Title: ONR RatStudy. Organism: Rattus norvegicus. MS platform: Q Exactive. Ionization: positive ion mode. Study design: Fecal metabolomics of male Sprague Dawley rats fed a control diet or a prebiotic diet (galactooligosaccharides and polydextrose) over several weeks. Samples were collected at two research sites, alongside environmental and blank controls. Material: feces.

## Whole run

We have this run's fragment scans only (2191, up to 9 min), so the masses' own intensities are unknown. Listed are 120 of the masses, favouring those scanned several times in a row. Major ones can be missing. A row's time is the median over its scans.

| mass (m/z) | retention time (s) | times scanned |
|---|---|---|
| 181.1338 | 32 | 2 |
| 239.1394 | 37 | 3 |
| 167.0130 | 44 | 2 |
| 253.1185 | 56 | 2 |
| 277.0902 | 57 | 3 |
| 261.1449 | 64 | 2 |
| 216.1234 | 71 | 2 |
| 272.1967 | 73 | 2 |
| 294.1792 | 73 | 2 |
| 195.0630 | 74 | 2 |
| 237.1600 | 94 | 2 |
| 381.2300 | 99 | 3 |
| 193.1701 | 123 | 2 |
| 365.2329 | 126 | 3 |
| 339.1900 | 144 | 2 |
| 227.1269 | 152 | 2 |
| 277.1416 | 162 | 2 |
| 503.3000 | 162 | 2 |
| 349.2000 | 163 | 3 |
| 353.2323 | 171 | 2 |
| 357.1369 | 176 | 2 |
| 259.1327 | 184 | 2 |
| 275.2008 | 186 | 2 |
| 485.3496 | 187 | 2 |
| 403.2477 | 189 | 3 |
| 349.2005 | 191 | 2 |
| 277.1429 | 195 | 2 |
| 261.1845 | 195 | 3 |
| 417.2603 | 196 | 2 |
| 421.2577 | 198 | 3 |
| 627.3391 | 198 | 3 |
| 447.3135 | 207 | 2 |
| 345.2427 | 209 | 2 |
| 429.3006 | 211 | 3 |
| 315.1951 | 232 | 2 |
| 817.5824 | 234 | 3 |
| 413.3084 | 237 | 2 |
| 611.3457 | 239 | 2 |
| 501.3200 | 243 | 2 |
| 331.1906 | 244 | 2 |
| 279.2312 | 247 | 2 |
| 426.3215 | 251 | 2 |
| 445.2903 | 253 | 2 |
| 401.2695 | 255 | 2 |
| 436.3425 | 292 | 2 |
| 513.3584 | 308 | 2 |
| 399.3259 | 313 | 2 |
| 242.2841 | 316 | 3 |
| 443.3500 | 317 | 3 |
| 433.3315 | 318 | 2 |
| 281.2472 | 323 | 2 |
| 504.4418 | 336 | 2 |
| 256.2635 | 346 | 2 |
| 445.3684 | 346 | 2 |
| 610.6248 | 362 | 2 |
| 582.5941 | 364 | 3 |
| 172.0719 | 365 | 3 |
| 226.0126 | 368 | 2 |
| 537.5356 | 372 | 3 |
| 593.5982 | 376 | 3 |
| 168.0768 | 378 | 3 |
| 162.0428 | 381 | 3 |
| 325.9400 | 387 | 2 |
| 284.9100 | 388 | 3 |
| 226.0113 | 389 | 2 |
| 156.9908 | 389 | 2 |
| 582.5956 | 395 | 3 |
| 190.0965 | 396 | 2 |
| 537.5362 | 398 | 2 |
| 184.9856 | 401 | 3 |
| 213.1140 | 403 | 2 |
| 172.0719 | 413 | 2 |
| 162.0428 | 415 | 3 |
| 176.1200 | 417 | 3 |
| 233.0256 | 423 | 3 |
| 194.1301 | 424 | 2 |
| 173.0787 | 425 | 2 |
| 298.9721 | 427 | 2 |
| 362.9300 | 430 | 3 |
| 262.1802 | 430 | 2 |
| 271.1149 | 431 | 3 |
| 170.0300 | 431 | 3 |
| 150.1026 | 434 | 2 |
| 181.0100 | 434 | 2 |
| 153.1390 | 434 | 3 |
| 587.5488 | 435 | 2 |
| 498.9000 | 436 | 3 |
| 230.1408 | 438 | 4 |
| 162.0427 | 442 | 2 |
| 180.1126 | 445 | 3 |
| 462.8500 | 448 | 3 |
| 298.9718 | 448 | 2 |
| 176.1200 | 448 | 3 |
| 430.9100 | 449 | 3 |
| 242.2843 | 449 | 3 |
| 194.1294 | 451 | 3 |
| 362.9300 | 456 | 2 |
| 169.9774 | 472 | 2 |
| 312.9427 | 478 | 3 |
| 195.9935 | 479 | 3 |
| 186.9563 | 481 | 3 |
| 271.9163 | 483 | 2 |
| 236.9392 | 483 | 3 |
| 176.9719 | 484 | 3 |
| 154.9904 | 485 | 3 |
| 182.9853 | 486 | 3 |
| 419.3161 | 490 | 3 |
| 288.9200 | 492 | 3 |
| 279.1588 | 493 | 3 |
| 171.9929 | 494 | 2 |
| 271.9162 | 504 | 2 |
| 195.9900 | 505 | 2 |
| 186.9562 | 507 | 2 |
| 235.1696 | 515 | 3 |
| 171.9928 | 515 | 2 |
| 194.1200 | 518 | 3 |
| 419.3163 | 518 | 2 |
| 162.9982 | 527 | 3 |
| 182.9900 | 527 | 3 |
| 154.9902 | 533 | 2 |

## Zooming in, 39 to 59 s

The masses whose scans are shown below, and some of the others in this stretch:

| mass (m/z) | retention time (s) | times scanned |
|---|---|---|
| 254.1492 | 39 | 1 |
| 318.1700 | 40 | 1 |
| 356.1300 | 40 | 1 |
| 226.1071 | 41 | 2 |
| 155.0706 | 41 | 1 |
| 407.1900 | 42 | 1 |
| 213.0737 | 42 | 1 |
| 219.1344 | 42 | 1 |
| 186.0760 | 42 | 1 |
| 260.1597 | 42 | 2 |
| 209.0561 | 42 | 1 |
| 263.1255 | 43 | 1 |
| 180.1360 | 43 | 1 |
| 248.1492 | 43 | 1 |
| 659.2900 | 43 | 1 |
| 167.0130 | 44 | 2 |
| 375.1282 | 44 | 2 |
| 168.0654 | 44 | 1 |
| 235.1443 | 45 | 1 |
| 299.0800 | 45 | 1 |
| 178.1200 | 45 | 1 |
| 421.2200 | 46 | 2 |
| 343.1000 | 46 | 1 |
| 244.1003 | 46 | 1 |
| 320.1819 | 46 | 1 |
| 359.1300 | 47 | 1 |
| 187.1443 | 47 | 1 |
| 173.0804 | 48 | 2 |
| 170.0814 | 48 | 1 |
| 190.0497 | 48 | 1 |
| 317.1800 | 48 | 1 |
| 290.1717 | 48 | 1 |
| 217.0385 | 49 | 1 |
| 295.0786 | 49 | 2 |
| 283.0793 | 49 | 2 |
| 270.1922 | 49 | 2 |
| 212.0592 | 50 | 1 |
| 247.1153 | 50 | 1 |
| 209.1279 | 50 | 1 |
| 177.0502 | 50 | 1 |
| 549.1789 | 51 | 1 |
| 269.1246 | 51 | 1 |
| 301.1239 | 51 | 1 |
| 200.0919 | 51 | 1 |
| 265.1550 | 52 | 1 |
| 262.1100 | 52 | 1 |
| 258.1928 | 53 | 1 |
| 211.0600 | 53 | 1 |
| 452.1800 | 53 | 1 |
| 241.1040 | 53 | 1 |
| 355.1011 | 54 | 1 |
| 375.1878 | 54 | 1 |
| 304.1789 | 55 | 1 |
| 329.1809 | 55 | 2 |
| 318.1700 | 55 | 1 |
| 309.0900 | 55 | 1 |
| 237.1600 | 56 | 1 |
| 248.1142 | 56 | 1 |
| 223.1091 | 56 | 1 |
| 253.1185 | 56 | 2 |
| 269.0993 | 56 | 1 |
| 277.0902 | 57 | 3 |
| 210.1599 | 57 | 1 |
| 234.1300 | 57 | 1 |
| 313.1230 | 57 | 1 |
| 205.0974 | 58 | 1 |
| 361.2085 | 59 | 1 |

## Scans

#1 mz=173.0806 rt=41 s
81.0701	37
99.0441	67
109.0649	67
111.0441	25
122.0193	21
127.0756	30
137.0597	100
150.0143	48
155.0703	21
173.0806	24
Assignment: C8H13O4+; most likely C8H12O4 as [M+H]+. No structure assigned. A better scan would help confirm this. (p = 0.76).
Annotated peaks: 81.0701 C6H9+ (loss of C2H4O4); 99.0441 C5H7O2+ (loss of C3H6O2); 109.0649 C7H9O+ (loss of CH2O2 + H2O); 111.0441 C6H7O2+ (loss of C2H6O2); 127.0756 C7H11O2+ (loss of CH2O2); 137.0597 C8H9O2+ (loss of 2 H2O); 155.0703 C8H11O3+ (loss of H2O); 173.0806 C8H13O4+ precursor

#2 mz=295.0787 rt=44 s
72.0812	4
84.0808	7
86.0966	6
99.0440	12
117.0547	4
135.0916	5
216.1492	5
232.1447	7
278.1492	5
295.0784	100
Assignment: By mass alone: 117.0547 C5H9O3+, 86.0966 C5H12N+, 84.0808 C5H10N+, 72.0812 C4H10N+. Commonly read as 86.0966 (leucine or isoleucine immonium), 84.0808 (lysine or pipecolate immonium), though other structures fit. No formula scored well. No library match.

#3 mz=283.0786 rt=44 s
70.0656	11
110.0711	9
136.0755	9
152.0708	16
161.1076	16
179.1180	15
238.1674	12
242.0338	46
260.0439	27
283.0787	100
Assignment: By mass alone: 110.0711 C5H8N3+, 70.0656 C4H8N+. Commonly read as 110.0711 (histidine immonium), 70.0656 (proline immonium), though other structures fit. No formula scored well. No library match.

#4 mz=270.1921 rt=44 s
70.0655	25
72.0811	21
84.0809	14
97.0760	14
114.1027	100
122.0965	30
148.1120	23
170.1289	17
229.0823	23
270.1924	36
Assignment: Ion formula probably C12H24N5O2+. (p = 0.53).
Annotated peaks: 70.0655 C4H8N+; 72.0811 C4H10N+; 84.0809 C5H10N+; 97.0760 C5H9N2+; 114.1027 C5H12N3+; 122.0965 C8H12N+; 148.1120 C10H14N+; 170.1289 C8H16N3O+; 270.1924 C12H24N5O2+ precursor

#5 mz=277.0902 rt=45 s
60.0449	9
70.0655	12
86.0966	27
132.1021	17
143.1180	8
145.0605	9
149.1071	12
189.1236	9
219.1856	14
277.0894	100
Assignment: By mass alone: 145.0605 C5H9N2O3+, 86.0966 C5H12N+, 70.0655 C4H8N+, 60.0449 C2H6NO+. Commonly read as 86.0966 (leucine or isoleucine immonium), 70.0655 (proline immonium), though other structures fit. No formula scored well. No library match.

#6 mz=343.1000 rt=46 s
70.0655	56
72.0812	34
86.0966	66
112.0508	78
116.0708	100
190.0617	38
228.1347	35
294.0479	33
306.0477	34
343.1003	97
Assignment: By mass alone: 116.0708 C5H10NO2+, 86.0966 C5H12N+, 72.0812 C4H10N+, 70.0655 C4H8N+. Commonly read as 86.0966 (leucine or isoleucine immonium), 70.0655 (proline immonium), though other structures fit. No formula scored well. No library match.

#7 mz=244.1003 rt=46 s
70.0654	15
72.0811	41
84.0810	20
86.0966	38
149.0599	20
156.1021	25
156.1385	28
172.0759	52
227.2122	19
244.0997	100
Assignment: Ranked ion formulas (unconfirmed): C11H18NO3S+, score 0.61. If right, neutral C11H17NO3S, [M+H]+. Assuming C11H18NO3S+: assigned product ions: 172.0759 C11H10NO+, 156.1385 C9H18NO+, 156.1021 C8H14NO2+, 149.0599 C9H9O2+, 86.0966 C5H12N+, 84.0810 C5H10N+, 72.0811 C4H10N+, 70.0654 C4H8N+. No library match.

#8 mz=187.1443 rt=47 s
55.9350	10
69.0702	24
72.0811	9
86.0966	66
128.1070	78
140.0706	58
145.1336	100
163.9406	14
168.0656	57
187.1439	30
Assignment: [M+H]+ of C9H18N2O2; a weak lead is N-(5-acetamidopentyl)acetamide, CC(=O)NCCCCCNC(C)=O or something close to it. (p = 0.59). Class: Carboxylic acids and derivatives.
Ranked candidates for C9H18N2O2 [M+H]+: N-(5-acetamidopentyl)acetamide, CC(=O)NCCCCCNC(C)=O (0.48); none of these (0.52)
Annotated peaks: 69.0702 C5H9+; 72.0811 C4H10N+; 86.0966 C5H12N+; 128.1070 C7H14NO+ (loss of C2H5NO); 145.1336 C7H17N2O+ (loss of C2H2O); 187.1439 C9H19N2O2+ precursor

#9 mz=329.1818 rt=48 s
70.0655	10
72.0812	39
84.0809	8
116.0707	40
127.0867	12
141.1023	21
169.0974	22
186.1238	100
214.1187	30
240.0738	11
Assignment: [M+H]+ of C14H24N4O5; a weak lead is Asn-Val-Pro, CC(C)C(NC(=O)C(N)CC(N)=O)C(=O)N1CCCC1C(=O)O or something close to it. (p = 0.60). Class: Carboxylic acids and derivatives.
Annotated peaks: 70.0655 C4H8N+; 72.0812 C4H10N+; 84.0809 C5H10N+; 116.0707 C5H10NO2+; 127.0867 C6H11N2O+; 141.1023 C7H13N2O+; 169.0974 C8H13N2O2+; 186.1238 C8H16N3O2+; 214.1187 C9H16N3O3+; 240.0738 C10H12N2O5+•

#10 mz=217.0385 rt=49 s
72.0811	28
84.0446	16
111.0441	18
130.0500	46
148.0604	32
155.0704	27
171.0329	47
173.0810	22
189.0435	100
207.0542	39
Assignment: Losses from the precursor: CO to 189.0435, CH2O2 to 171.0329. By mass alone: 130.0500 C5H8NO3+, 84.0446 C4H6NO+. Commonly read as 84.0446 (glutamate or glutamine fragment), though other structures fit. Ranked ion formulas (unconfirmed): C8H10ClN2O3+, score 0.14. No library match.

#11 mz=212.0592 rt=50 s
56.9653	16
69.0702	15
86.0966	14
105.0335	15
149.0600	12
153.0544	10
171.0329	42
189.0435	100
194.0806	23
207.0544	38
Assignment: By mass alone: 86.0966 C5H12N+, 69.0702 C5H9+. No formula scored well. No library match.

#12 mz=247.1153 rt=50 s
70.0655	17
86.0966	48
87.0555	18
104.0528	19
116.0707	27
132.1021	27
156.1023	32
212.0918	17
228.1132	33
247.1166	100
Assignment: By mass alone: 156.1023 C8H14NO2+, 116.0707 C5H10NO2+, 87.0555 C3H7N2O+, 86.0966 C5H12N+, 70.0655 C4H8N+. Commonly read as 86.0966 (leucine or isoleucine immonium), 70.0655 (proline immonium), though other structures fit. No formula scored well. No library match.

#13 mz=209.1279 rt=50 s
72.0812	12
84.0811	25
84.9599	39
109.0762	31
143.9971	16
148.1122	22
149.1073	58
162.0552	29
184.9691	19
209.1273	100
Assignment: Elutes with scan 8, and together they fit one molecule, C9H18N2O2, as [M+H]+ there and [M+Na]+ here. Going by this scan only: Ion formula probably C11H17N2O2+. A better scan would help confirm this. (p = 0.64).
Annotated peaks: 72.0812 C4H10N+; 84.0811 C5H10N+; 109.0762 C6H9N2+; 148.1122 C10H14N+ (loss of CH3NO2); 149.1073 C9H13N2+ (loss of C2H4O2); 209.1273 C11H17N2O2+ precursor

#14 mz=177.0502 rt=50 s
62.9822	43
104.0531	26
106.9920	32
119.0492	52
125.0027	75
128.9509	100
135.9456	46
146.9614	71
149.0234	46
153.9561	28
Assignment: No formula scored well. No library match.

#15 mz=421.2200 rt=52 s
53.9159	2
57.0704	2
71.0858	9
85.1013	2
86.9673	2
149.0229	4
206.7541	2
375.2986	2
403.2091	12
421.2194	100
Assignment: Ion formula probably C21H34NaO7+. (p = 0.72).
Annotated peaks: 57.0704 C4H9+; 71.0858 C5H11+; 85.1013 C6H13+; 149.0229 C8H5O3+; 403.2091 C21H32NaO6+ (loss of H2O); 421.2194 C21H34NaO7+ precursor

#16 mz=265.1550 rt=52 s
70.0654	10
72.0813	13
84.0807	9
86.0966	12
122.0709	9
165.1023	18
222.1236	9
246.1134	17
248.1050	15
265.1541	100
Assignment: Ion formula probably C14H21N2O3+. A better scan would help confirm this. (p = 0.74).
Annotated peaks: 70.0654 C4H8N+; 72.0813 C4H10N+; 84.0807 C5H10N+; 86.0966 C5H12N+; 165.1023 C9H13N2O+; 265.1541 C14H21N2O3+ precursor

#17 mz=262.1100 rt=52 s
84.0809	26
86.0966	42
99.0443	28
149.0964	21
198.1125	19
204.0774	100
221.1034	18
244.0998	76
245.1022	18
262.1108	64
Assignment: Losses from the precursor: H2O to 244.0998. By mass alone: 86.0966 C5H12N+, 84.0809 C5H10N+. Commonly read as 86.0966 (leucine or isoleucine immonium), 84.0809 (lysine or pipecolate immonium), though other structures fit. No formula scored well. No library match.

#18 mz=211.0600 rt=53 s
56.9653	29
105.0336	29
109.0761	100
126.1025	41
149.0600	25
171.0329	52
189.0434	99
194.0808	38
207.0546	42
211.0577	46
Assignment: No formula scored well. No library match.

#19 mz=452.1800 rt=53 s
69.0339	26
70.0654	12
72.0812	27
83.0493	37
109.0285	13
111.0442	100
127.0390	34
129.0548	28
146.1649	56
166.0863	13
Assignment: By mass alone: 146.1649 C7H20N3+, 72.0812 C4H10N+, 70.0654 C4H8N+, 69.0339 C4H5O+. No formula scored well. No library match.

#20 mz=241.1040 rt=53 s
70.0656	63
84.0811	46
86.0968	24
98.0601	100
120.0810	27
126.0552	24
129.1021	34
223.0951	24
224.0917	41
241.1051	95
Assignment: No formula scored well. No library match.

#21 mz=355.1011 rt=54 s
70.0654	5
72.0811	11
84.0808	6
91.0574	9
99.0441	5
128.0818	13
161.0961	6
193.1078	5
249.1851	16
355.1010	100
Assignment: By mass alone: 84.0808 C5H10N+, 72.0811 C4H10N+, 70.0654 C4H8N+. Commonly read as 84.0808 (lysine or pipecolate immonium), 70.0654 (proline immonium), though other structures fit. No formula scored well. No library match.

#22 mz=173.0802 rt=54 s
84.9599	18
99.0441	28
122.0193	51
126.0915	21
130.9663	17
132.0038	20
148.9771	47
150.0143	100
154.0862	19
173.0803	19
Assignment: Ion formula probably C8H13O4+. A better scan would help confirm this. Some main peaks are unassigned, so the spectrum may be mixed.

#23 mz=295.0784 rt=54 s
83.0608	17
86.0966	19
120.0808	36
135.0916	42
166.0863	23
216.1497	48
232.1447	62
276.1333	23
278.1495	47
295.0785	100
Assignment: Ion formula probably C10H19N2O4S2+. This spectrum alone may not be enough to confirm it. (p = 0.60).
Ranked candidates for C10H18N2O4S2 [M+H]+: CCC(C)C1=NC(C(=O)NCCS(=O)(=O)O)CS1 (0.26); none of these (0.74)
Annotated peaks: 83.0608 C4H7N2+; 86.0966 C5H12N+; 120.0808 C8H10N+; 135.0916 C8H11N2+; 166.0863 C9H12NO2+; 295.0785 C10H19N2O4S2+ precursor

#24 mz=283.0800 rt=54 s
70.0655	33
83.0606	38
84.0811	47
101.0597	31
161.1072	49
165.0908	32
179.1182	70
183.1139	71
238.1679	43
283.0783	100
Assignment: Ion formula probably C16H12NO4+. The selected precursor is its M+1 isotope peak.

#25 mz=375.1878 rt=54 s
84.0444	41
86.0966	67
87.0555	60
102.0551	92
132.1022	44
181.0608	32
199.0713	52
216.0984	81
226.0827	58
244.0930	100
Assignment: [M+H]+ of C15H26N4O7; a weak lead is Asn-Glu-Ile, CCC(C)C(NC(=O)C(CCC(=O)O)NC(=O)C(N)CC(N)=O)C(=O)O or something close to it. (p = 0.52). Class: Polypeptides.
Ranked candidates for C15H26N4O7 [M+H]+: Asn-Glu-Ile, CCC(C)C(NC(=O)C(CCC(=O)O)NC(=O)C(N)CC(N)=O)C(=O)O (0.34); Asn-Glu-Leu, CC(C)CC(NC(=O)C(CCC(=O)O)NC(=O)C(N)CC(N)=O)C(=O)O (0.03); none of these (0.63)
Annotated peaks: 84.0444 C4H6NO+; 86.0966 C5H12N+; 87.0555 C3H7N2O+; 102.0551 C4H8NO2+; 132.1022 C6H14NO2+; 181.0608 C8H9N2O3+; 199.0713 C8H11N2O4+; 216.0984 C8H14N3O4+; 226.0827 C9H12N3O4+; 244.0930 C9H14N3O5+

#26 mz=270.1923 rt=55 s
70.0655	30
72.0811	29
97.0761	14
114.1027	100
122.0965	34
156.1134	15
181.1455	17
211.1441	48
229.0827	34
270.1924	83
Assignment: Ion formula probably C12H24N5O2+. (p = 0.69).
Ranked candidates for C12H23N5O2 [M+H]+: cyclo(L-Leu-Arg), CC(C)CC1NC(=O)C(CCCNC(=N)N)NC1=O (0.10); none of these (0.90)
Annotated peaks: 70.0655 C4H8N+; 72.0811 C4H10N+; 97.0761 C5H9N2+; 114.1027 C5H12N3+; 122.0965 C8H12N+; 156.1134 C7H14N3O+; 181.1455 C9H17N4+ (loss of C3H7NO2); 211.1441 C11H19N2O2+ (loss of CH5N3); 270.1924 C12H24N5O2+ precursor

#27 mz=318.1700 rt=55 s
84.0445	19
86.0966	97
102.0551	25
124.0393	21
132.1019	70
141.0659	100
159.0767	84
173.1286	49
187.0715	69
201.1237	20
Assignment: By mass alone: 141.0659 C6H9N2O2+, 102.0551 C4H8NO2+, 86.0966 C5H12N+, 84.0445 C4H6NO+. Commonly read as 86.0966 (leucine or isoleucine immonium), 84.0445 (glutamate or glutamine fragment), though other structures fit. No formula scored well. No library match.

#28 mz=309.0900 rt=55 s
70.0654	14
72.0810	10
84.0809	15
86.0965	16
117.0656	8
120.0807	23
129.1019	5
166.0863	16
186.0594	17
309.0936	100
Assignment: By mass alone: 120.0807 C8H10N+, 117.0656 C4H9N2O2+, 86.0965 C5H12N+, 84.0809 C5H10N+, 72.0810 C4H10N+, 70.0654 C4H8N+. Commonly read as 120.0807 (phenylalanine immonium), 86.0965 (leucine or isoleucine immonium), 84.0809 (lysine or pipecolate immonium), though other structures fit. Ranked ion formulas (unconfirmed): C14H17N2O4S+, score 0.44. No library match.

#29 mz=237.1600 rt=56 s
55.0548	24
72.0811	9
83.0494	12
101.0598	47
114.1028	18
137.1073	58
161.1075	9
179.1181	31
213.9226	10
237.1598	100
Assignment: C13H21N2O2+; most likely C13H20N2O2 as [M+H]+. No structure assigned. (p = 0.73).
Annotated peaks: 55.0548 C4H7+; 72.0811 C4H10N+; 83.0494 C5H7O+; 101.0598 C5H9O2+; 137.1073 C8H13N2+; 161.1075 C10H13N2+ (loss of C3H8O2); 179.1181 C10H15N2O+ (loss of C3H6O); 237.1598 C13H21N2O2+ precursor

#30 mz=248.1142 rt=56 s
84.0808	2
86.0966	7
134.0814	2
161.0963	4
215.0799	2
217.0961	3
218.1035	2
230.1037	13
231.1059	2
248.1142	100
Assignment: Losses from the precursor: H2O to 230.1037, CH2O to 218.1035. By mass alone: 134.0814 C5H12NO3+, 86.0966 C5H12N+, 84.0808 C5H10N+. Commonly read as 86.0966 (leucine or isoleucine immonium), though other structures fit. No formula scored well. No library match.

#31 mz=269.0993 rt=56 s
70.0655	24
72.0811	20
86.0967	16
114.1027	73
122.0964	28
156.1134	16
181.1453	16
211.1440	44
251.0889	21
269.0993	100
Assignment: Losses from the precursor: H2O to 251.0889. By mass alone: 122.0964 C8H12N+, 86.0967 C5H12N+, 72.0811 C4H10N+, 70.0655 C4H8N+. Commonly read as 86.0967 (leucine or isoleucine immonium), 70.0655 (proline immonium), though other structures fit. No formula scored well. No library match.

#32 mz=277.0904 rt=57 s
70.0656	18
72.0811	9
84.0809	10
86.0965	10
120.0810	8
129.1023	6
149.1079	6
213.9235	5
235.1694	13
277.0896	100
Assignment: By mass alone: 86.0965 C5H12N+, 84.0809 C5H10N+, 72.0811 C4H10N+, 70.0656 C4H8N+. Commonly read as 86.0965 (leucine or isoleucine immonium), 84.0809 (lysine or pipecolate immonium), 70.0656 (proline immonium), though other structures fit. No formula scored well. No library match.

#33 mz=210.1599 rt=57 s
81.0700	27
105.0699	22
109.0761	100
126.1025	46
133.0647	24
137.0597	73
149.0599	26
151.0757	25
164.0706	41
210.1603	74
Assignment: Ion formula probably C11H20N3O+. (p = 0.55).
Annotated peaks: 81.0700 C6H9+; 105.0699 C8H9+; 109.0761 C6H9N2+; 126.1025 C6H12N3+ (loss of C5H8O); 210.1603 C11H20N3O+ precursor

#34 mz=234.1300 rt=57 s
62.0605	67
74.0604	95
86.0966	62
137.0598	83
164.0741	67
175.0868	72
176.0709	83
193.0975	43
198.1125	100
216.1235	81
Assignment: By mass alone: 62.0605 C2H8NO+. No formula scored well. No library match.

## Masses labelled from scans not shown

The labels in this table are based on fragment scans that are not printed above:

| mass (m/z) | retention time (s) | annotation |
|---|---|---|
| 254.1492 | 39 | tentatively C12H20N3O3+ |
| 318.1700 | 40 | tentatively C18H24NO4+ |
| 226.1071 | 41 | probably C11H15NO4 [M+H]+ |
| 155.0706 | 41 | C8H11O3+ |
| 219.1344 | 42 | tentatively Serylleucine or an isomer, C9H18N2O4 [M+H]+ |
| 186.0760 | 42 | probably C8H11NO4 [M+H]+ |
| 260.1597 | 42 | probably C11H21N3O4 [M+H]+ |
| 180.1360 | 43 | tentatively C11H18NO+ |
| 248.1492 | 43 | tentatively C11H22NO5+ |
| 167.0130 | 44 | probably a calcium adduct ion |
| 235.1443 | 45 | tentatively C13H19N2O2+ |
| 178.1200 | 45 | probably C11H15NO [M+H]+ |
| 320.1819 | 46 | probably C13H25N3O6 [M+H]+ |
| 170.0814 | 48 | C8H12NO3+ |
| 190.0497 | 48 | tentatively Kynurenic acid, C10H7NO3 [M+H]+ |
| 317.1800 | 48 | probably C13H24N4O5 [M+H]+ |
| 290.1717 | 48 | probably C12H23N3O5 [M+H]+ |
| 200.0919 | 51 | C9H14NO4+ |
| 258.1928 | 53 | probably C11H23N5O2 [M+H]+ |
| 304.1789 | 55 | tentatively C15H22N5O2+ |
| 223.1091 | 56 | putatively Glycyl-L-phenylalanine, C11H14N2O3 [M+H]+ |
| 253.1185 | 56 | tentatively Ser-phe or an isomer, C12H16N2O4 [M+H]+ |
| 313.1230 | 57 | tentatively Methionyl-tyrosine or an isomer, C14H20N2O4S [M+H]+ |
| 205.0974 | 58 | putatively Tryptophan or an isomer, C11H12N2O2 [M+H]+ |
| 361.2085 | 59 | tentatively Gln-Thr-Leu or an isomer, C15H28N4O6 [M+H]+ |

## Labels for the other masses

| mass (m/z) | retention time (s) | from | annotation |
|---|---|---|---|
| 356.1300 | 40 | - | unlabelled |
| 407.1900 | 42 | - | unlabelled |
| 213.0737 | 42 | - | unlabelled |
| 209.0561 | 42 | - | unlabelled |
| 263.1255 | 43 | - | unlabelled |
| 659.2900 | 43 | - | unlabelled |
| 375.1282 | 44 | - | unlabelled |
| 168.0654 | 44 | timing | probably [M+H-H2O]+ of the molecule that gives 186.0760 (C8H11NO4) |
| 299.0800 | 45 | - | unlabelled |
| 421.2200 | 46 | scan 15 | tentatively C21H34NaO7+ |
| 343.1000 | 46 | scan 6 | unlabelled |
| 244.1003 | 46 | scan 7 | unlabelled |
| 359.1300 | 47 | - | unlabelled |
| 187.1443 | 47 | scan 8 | tentatively N-(5-acetamidopentyl)acetamide or an isomer, C9H18N2O2 [M+H]+ |
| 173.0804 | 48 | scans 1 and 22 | probably C8H12O4 [M+H]+ |
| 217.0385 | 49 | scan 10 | unlabelled |
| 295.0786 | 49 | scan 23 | tentatively C10H19N2O4S2+ |
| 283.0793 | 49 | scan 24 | perhaps an isotope peak of C16H12NO4+ |
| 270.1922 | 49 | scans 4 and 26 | tentatively C12H24N5O2+ |
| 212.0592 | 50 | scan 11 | unlabelled |
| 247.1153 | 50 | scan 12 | unlabelled |
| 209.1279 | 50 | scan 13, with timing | tentatively C11H17N2O2+, though it may just be [M+Na]+ of the molecule that gives 187.1443 (tentatively N-(5-acetamidopentyl)acetamide or an isomer) |
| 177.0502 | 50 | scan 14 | unlabelled |
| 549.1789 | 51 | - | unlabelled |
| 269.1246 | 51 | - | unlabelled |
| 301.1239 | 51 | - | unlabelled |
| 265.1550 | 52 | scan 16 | tentatively C14H21N2O3+ |
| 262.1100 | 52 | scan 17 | unlabelled |
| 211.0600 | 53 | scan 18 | unlabelled |
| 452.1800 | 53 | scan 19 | unlabelled |
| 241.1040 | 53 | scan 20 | unlabelled |
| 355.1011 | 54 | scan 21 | unlabelled |
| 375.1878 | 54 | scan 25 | tentatively Asn-Glu-Ile or an isomer, C15H26N4O7 [M+H]+ |
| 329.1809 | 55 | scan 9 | tentatively Asn-Val-Pro or an isomer, C14H24N4O5 [M+H]+ |
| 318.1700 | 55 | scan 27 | unlabelled |
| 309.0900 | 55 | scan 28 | unlabelled |
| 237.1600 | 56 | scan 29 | probably C13H20N2O2 [M+H]+ |
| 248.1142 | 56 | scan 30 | unlabelled |
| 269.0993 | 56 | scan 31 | unlabelled |
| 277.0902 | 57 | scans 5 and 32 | unlabelled |
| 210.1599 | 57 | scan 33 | tentatively C11H20N3O+ |
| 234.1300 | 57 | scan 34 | unlabelled |

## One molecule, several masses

- At 42 s, 2 masses probably come from one molecule, C8H11NO4: 186.0760 [M+H]+ and 168.0654 [M+H-H2O]+.